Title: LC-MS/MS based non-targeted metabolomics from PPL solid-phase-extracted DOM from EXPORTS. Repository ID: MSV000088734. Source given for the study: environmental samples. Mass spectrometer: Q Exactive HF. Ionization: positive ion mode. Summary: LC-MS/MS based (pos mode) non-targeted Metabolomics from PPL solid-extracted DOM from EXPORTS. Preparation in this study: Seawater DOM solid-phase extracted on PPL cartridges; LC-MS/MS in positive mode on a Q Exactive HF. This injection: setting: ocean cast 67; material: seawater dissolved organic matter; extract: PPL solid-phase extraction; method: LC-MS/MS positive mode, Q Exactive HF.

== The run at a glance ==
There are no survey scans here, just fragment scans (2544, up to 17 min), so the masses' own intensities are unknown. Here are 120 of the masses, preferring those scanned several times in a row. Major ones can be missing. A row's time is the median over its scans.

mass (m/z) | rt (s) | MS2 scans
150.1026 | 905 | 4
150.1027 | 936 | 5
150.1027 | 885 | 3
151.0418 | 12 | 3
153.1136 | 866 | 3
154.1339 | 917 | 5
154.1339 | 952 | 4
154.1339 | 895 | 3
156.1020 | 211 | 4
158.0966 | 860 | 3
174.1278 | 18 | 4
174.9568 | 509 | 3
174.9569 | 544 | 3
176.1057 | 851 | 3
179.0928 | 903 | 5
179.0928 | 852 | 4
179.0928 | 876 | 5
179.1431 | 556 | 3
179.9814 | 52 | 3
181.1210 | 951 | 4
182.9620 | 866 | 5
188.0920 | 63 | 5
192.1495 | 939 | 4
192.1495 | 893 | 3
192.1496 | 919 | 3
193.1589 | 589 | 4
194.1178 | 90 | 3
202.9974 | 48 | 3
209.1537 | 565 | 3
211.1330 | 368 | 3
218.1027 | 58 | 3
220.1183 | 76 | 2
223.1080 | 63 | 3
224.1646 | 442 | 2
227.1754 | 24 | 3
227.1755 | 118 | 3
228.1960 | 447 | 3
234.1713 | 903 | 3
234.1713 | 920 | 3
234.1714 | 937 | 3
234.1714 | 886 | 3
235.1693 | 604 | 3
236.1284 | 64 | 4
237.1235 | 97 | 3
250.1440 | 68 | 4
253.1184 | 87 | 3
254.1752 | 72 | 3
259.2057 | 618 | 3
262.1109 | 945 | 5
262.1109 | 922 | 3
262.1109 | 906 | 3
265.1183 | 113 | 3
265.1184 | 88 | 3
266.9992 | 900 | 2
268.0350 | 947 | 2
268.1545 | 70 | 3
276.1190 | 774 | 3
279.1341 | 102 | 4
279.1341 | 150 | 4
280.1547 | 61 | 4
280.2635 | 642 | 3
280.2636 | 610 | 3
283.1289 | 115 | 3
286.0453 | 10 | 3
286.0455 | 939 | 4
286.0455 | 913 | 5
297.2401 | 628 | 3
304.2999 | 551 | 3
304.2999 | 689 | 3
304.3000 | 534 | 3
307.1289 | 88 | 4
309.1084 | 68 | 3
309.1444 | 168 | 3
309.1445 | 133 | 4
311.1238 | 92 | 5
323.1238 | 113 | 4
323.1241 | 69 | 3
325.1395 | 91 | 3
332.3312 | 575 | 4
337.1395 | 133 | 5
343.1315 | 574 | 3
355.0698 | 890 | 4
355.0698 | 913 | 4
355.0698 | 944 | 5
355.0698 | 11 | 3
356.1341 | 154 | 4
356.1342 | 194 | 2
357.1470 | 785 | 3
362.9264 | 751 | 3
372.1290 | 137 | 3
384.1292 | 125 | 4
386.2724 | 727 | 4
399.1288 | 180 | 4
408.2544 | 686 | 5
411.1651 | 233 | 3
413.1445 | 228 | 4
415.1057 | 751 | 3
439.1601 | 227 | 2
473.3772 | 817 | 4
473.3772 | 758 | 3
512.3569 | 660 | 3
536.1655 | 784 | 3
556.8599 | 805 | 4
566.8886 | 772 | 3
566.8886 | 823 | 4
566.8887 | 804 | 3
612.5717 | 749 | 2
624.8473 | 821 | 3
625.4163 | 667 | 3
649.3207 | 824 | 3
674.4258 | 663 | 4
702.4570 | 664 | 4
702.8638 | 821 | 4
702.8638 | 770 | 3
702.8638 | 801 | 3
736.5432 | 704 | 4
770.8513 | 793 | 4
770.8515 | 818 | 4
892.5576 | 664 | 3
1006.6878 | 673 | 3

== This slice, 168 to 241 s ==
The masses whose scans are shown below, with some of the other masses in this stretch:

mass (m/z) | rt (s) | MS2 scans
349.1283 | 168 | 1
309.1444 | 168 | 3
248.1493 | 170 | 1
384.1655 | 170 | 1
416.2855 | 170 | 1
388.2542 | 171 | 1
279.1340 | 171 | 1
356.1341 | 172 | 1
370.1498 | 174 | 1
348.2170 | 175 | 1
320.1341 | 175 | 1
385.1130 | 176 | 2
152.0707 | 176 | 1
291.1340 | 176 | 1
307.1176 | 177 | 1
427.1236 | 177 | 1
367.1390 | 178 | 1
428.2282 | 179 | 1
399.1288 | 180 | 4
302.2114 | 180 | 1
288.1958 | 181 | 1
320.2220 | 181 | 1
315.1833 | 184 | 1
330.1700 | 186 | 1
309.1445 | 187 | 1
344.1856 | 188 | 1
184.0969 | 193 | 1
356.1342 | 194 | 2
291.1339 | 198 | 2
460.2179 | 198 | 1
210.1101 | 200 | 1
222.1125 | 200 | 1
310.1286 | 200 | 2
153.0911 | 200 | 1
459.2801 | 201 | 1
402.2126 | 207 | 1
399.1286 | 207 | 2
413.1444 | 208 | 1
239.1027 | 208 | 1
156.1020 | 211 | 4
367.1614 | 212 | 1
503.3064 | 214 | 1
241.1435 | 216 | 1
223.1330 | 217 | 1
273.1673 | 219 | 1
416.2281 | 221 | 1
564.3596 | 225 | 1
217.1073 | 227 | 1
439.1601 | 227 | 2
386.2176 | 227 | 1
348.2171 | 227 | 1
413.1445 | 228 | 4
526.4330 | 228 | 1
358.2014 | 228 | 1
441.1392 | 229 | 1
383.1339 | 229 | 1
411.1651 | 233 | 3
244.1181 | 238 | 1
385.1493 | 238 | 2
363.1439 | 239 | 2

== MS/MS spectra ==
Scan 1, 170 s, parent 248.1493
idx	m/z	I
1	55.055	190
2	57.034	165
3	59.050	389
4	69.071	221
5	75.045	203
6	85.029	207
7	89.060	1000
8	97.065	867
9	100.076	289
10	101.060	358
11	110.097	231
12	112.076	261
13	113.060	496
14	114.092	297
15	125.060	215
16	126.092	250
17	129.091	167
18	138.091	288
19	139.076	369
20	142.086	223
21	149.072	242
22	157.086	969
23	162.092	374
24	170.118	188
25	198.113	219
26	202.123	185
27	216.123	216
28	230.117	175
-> Ion C11H22NO5+, likely [M+H]+ of C11H21NO5; structure open. Confidence 0.75.
Peak formulas, by exact mass: 55.055 C4H7+; 57.034 C3H5O+; 59.050 C3H7O+; 69.071 C5H9+; 75.045 C3H7O2+; 85.029 C4H5O2+; 89.060 C4H9O2+; 97.065 C6H9O+; 100.076 C5H10NO+; 101.060 C5H9O2+; 110.097 C7H12N+; 112.076 C6H10NO+; 113.060 C6H9O2+; 114.092 C6H12NO+; 125.060 C7H9O2+; 126.092 C7H12NO+; 129.091 C7H13O2+; 138.091 C8H12NO+; 139.076 C8H11O2+; 142.086 C7H12NO2+; 157.086 C8H13O3+ (C3H9NO2 lost); 162.092 C10H12NO+; 170.118 C9H16NO2+ (C2H6O3 lost); 198.113 C10H16NO3+; 216.123 C10H18NO4+ (CH4O lost)

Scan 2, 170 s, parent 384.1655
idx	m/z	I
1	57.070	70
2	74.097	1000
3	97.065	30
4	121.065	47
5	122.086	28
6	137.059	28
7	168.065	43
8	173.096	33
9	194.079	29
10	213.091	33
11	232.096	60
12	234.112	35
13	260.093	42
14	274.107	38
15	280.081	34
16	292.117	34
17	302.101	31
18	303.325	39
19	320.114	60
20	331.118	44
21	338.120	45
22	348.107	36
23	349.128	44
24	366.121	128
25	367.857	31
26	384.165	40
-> Tentative composition C18H26NO8+. This ion alone may not settle the call. Confidence 0.83.
Peak formulas, by exact mass: 57.070 C4H9+; 121.065 C8H9O+; 320.114 C16H18NO6+; 331.118 C18H19O6+ (2 H2O + NH3 lost); 384.165 C18H26NO8+ precursor

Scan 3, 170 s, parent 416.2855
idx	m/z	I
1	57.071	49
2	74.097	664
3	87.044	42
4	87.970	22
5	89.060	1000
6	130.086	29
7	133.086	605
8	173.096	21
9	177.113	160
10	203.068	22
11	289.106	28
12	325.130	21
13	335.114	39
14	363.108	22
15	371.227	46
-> Tentative composition C18H42NO9+. Confidence 0.57.
Peak formulas, by exact mass: 57.071 C4H9+; 87.044 C4H7O2+; 89.060 C4H9O2+; 133.086 C6H13O3+; 177.113 C8H17O4+

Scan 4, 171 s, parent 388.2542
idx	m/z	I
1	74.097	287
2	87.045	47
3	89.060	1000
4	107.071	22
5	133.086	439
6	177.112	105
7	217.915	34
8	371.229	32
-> The ion is C16H38NO9+. Confidence 1.00.
Peak formulas, by exact mass: 87.045 C4H7O2+; 89.060 C4H9O2+; 133.086 C6H13O3+; 177.112 C8H17O4+

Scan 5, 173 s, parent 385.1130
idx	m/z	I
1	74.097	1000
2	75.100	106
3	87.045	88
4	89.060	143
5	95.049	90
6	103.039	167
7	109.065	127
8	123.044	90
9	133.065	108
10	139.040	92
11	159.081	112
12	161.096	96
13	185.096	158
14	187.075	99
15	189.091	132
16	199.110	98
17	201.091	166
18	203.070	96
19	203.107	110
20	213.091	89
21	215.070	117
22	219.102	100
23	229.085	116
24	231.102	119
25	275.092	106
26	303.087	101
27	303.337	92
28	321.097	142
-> Tentative composition C17H21O10+. A better scan would help confirm this. Confidence 0.75.
Peak formulas, by exact mass: 87.045 C4H7O2+; 89.060 C4H9O2+; 95.049 C6H7O+; 103.039 C4H7O3+; 109.065 C7H9O+; 123.044 C7H7O2+; 133.065 C9H9O+; 139.040 C7H7O3+; 159.081 C11H11O+; 161.096 C11H13O+; 185.096 C13H13O+; 187.075 C12H11O2+; 189.091 C12H13O2+; 203.070 C12H11O3+; 203.107 C13H15O2+; 219.102 C13H15O3+; 231.102 C14H15O3+; 275.092 C15H15O5+; 303.087 C16H15O6+; 321.097 C16H17O7+ (CH2O2 + H2O lost)

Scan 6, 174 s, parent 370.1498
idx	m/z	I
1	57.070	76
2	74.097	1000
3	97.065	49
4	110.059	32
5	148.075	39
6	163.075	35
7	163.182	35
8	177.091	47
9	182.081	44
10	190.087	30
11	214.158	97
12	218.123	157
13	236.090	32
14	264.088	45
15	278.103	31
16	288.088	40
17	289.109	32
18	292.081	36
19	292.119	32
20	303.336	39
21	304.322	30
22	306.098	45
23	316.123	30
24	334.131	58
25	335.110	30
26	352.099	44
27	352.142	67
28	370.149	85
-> Tentative composition C17H24NO8+. A better scan would help confirm this. Confidence 0.79.
Peak formulas, by exact mass: 57.070 C4H9+; 74.097 C4H12N+; 97.065 C6H9O+; 182.081 C9H12NO3+; 264.088 C13H14NO5+; 288.088 C15H14NO5+; 306.098 C15H16NO6+; 334.131 C17H20NO6+ (2 H2O lost); 370.149 C17H24NO8+ precursor

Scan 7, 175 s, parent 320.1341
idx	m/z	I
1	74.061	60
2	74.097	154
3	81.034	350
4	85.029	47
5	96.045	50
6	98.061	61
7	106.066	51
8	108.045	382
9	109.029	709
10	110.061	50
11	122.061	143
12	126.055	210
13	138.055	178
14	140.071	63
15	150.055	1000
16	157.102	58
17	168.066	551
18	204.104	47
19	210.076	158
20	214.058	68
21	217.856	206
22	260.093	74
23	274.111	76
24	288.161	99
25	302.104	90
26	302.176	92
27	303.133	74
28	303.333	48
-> Ion C13H22NO8+, likely [M+H]+ of C13H21NO8; structure open. Confidence 0.95.
Candidates for C13H21NO8 [M+H]+, with the chance of each: COC1C(NC(C)=O)C(O)OC(COC(C)=O)C1OC(C)=O, p=0.10; COC1OC(COC(C)=O)C(OC(C)=O)C(O)C1NC(C)=O (in silico), p=0.07; COC1C(COC(C)=O)OC(O)C(NC(C)=O)C1OC(C)=O, p=0.06; COCC1OC(O)C(NC(C)=O)C(OC(C)=O)C1OC(C)=O, p=0.05; other, p=0.72
Peak formulas, by exact mass: 74.061 C3H8NO+; 74.097 C4H12N+; 81.034 C5H5O+; 85.029 C4H5O2+; 96.045 C5H6NO+; 98.061 C5H8NO+; 106.066 C7H8N+; 108.045 C6H6NO+; 109.029 C6H5O2+; 110.061 C6H8NO+; 122.061 C7H8NO+; 126.055 C6H8NO2+; 138.055 C7H8NO2+; 140.071 C7H10NO2+; 150.055 C8H8NO2+; 157.102 C12H13+; 168.066 C8H10NO3+; 210.076 C10H12NO4+

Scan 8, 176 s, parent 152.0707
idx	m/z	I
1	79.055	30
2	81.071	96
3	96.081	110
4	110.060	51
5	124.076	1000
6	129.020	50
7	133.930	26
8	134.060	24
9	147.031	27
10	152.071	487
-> The ion is C8H10NO2+. Confidence 1.00.
Peak formulas, by exact mass: 81.071 C6H9+ (C2HNO2 lost); 96.081 C6H10N+ (C2O2 lost); 110.060 C6H8NO+ (C2H2O lost); 124.076 C7H10NO+ (CO lost); 152.071 C8H10NO2+ precursor

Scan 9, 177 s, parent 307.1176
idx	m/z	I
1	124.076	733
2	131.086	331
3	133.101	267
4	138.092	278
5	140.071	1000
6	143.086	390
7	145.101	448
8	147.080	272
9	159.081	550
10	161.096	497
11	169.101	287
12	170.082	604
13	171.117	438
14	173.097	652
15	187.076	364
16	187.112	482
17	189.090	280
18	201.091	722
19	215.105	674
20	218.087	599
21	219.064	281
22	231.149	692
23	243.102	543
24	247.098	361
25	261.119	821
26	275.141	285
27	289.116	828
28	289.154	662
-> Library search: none. No confident formula. Neutral losses: C2H4O2 to 247.098, CH2O2 + H2O to 243.102, C6H8O6 to 131.086. Fragments with one fitting formula: 170.082 C8H12NO3+, 143.086 C11H11+, 140.071 C7H10NO2+, 138.092 C8H12NO+, 133.101 C10H13+, 131.086 C10H11+, 124.076 C7H10NO+.

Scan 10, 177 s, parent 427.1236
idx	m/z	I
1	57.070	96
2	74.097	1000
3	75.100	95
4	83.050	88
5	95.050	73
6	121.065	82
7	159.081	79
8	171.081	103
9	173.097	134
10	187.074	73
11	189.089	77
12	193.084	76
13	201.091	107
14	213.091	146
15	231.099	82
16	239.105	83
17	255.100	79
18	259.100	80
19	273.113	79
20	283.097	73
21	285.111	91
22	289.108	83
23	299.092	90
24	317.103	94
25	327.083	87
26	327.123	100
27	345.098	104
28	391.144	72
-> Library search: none. No confident formula. Fragments with one fitting formula: 121.065 C8H9O+, 83.050 C5H7O+, 74.097 C4H12N+, 57.070 C4H9+.

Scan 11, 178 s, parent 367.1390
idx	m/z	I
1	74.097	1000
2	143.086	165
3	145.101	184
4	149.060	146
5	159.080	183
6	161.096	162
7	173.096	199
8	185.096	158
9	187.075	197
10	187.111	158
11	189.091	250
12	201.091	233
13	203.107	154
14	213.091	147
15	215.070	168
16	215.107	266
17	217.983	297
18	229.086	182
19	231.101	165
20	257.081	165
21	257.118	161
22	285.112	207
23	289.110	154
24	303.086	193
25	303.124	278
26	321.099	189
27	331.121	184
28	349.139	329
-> Ion C18H23O8+, likely [M+H]+ of C18H22O8; structure open. Confidence 0.93.
Peak formulas, by exact mass: 143.086 C11H11+; 145.101 C11H13+; 149.060 C9H9O2+; 159.080 C11H11O+; 161.096 C11H13O+; 173.096 C12H13O+; 185.096 C13H13O+; 187.075 C12H11O2+; 189.091 C12H13O2+; 201.091 C13H13O2+; 203.107 C13H15O2+; 213.091 C14H13O2+; 215.107 C14H15O2+; 229.086 C14H13O3+; 257.118 C16H17O3+; 285.112 C17H17O4+; 303.124 C17H19O5+ (CH2O2 + H2O lost); 321.099 C16H17O7+ (C2H6O lost)

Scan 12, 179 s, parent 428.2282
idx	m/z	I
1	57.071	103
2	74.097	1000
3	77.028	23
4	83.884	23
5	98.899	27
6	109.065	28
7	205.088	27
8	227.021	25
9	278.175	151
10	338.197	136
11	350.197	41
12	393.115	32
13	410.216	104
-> Tentative composition C21H34NO8+. Confidence 0.61.
Peak formulas, by exact mass: 57.071 C4H9+; 74.097 C4H12N+; 278.175 C16H24NO3+; 338.197 C18H28NO5+ (C3H6O3 lost); 350.197 C19H28NO5+ (C2H6O3 lost)

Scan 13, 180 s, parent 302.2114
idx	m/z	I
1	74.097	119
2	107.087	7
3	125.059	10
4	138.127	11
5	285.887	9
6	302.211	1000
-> Ion C19H28NO2+, likely [M+H]+ of C19H27NO2; structure open. Confidence 0.71. Class: Benzene and substituted derivatives.
Peak formulas, by exact mass: 74.097 C4H12N+; 107.087 C8H11+; 125.059 C7H9O2+; 302.211 C19H28NO2+ precursor

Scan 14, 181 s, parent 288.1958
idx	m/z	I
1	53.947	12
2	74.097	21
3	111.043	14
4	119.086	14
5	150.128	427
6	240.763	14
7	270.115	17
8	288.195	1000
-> The ion is C18H26NO2+. Confidence 0.99.
Peak formulas, by exact mass: 74.097 C4H12N+; 150.128 C10H16N+; 288.195 C18H26NO2+ precursor

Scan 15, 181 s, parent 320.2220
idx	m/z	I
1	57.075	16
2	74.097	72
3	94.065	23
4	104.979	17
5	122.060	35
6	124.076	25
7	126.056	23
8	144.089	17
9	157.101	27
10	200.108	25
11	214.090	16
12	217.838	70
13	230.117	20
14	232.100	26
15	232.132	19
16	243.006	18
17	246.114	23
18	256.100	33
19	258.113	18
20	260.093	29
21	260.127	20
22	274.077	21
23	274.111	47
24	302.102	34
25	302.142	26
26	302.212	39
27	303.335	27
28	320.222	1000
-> Ion C19H30NO3+, likely [M+H]+ of C19H29NO3; structure open.

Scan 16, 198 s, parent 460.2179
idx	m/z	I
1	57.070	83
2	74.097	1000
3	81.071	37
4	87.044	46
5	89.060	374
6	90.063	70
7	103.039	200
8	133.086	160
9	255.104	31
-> Tentative composition C21H34NO10+. Confidence 0.61.
Peak formulas, by exact mass: 57.070 C4H9+; 74.097 C4H12N+; 87.044 C4H7O2+; 89.060 C4H9O2+; 103.039 C4H7O3+; 133.086 C6H13O3+

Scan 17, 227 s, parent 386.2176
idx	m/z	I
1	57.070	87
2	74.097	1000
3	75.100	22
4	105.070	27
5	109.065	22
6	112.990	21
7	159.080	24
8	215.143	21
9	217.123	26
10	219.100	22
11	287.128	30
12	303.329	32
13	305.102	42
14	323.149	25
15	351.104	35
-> Tentative composition C19H32NO7+. This ion alone may not settle the call. Confidence 0.70.
Peak formulas, by exact mass: 57.070 C4H9+; 74.097 C4H12N+

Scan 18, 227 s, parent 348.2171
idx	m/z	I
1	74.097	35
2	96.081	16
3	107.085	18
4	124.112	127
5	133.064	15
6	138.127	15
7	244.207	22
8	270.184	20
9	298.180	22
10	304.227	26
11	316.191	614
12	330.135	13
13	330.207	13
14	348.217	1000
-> Ion C20H30NO4+, likely [M+H]+ of C20H29NO4; structure open.

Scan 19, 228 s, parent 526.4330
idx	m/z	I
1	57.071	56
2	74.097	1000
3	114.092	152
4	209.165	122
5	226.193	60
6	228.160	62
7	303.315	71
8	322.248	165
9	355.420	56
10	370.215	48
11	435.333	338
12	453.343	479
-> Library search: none. No confident formula. Fragments with one fitting formula: 114.092 C6H12NO+, 74.097 C4H12N+, 57.071 C4H9+.

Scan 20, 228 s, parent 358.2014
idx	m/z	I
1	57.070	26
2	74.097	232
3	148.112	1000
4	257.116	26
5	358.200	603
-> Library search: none. Formula candidates: C21H28NO4+ 0.92. Under C21H28NO4+: assigned ions: 148.112 C10H14N+, 74.097 C4H12N+.

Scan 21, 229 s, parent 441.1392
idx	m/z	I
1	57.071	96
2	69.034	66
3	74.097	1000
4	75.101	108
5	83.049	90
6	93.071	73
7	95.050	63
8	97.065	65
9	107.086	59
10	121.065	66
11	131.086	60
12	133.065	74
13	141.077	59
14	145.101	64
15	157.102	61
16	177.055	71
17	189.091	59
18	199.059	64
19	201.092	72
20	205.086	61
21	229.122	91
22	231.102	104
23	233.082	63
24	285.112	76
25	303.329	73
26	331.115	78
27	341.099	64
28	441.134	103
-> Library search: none. No confident formula. Fragments with one fitting formula: 157.102 C12H13+, 141.077 C5H9N4O+, 131.086 C10H11+, 121.065 C8H9O+, 107.086 C8H11+, 97.065 C6H9O+, 83.049 C5H7O+, 74.097 C4H12N+.

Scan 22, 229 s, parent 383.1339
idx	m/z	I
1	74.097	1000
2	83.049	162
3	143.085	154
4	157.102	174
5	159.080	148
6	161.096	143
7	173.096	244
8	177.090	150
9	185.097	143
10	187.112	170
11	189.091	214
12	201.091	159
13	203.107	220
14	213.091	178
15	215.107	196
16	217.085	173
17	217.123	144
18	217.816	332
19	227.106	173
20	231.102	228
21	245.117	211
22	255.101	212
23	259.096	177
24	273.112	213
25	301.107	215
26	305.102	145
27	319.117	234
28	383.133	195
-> Ion C18H23O9+, likely [M+H]+ of C18H22O9; structure open. Confidence 0.94.
Peak formulas, by exact mass: 83.049 C5H7O+; 143.085 C11H11+; 157.102 C12H13+; 161.096 C11H13O+; 173.096 C12H13O+; 185.097 C13H13O+; 187.112 C13H15O+; 189.091 C12H13O2+; 203.107 C13H15O2+; 213.091 C14H13O2+; 215.107 C14H15O2+; 217.123 C14H17O2+; 227.106 C15H15O2+; 231.102 C14H15O3+; 301.107 C17H17O5+; 305.102 C16H17O6+ (C2H6O3 lost); 383.133 C18H23O9+ precursor

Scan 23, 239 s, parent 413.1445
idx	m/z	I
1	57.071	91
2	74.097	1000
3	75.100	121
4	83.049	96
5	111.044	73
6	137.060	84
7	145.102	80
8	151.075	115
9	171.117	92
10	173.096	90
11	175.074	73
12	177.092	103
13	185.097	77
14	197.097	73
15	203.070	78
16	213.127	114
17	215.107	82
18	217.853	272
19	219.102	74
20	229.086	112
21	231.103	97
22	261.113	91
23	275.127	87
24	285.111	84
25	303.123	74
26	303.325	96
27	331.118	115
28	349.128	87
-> The ion is C19H25O10+. A better scan would help confirm this. Some main peaks are unassigned, so the spectrum may be mixed.

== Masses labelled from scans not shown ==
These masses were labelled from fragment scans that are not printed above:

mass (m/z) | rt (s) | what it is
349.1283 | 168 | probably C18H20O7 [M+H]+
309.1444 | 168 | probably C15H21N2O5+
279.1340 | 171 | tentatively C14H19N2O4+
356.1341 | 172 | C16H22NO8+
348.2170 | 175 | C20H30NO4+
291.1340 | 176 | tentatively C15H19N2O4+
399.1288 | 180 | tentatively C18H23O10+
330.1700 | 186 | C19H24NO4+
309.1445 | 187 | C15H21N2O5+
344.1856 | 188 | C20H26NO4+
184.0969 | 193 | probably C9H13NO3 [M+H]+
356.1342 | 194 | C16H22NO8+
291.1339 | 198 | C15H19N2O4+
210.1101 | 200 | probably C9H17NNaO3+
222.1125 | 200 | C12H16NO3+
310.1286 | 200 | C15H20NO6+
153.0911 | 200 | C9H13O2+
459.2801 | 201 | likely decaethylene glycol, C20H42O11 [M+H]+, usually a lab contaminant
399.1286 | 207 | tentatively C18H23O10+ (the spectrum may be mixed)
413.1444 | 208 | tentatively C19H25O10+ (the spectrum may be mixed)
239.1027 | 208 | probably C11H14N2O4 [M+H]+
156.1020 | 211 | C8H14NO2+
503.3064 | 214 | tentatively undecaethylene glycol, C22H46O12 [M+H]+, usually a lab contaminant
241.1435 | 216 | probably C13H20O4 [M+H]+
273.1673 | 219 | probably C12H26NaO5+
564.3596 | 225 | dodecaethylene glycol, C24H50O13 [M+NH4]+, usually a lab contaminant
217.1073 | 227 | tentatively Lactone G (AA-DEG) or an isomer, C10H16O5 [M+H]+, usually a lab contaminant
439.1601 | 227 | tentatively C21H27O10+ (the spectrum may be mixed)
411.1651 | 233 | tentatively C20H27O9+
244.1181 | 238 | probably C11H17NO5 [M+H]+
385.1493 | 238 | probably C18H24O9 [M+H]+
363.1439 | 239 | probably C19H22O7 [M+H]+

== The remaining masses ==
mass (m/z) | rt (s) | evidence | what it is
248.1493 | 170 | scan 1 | probably C11H21NO5 [M+H]+
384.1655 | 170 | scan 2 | tentatively C18H26NO8+
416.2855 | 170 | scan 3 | tentatively C18H42NO9+, in a PEG-type series, so probably a contaminant
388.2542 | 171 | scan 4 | C16H38NO9+
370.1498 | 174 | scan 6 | tentatively C17H24NO8+
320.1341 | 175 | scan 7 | probably C13H21NO8 [M+H]+
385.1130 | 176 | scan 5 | tentatively C17H21O10+
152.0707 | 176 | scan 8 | C8H10NO2+
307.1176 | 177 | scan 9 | unknown
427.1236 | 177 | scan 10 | unknown
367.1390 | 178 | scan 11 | probably C18H22O8 [M+H]+
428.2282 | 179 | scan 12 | tentatively C21H34NO8+
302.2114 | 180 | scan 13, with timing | probably [M+H-H2O]+ of the molecule that gives 320.2220 (C19H29NO3)
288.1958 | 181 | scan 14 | C18H26NO2+
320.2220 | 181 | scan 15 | probably C19H29NO3 [M+H]+
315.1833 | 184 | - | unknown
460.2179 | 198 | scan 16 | tentatively C21H34NO10+
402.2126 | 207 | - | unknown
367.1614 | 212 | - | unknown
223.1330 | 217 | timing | probably [M+H-H2O]+ of the molecule that gives 241.1435 (C13H20O4)
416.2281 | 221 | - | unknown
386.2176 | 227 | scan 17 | tentatively C19H32NO7+
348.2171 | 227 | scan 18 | probably C20H29NO4 [M+H]+
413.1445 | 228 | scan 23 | probably C19H25O10+ (the spectrum may be mixed)
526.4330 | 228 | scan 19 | unknown
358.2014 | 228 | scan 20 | unknown
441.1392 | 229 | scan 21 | unknown
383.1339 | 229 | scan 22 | probably C18H22O9 [M+H]+

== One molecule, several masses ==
- At 181 s, 2 masses probably come from one molecule, C19H29NO3: 320.2220 [M+H]+ and 302.2114 [M+H-H2O]+.
- At 216 s, 2 masses probably come from one molecule, C13H20O4: 241.1435 [M+H]+ and 223.1330 [M+H-H2O]+.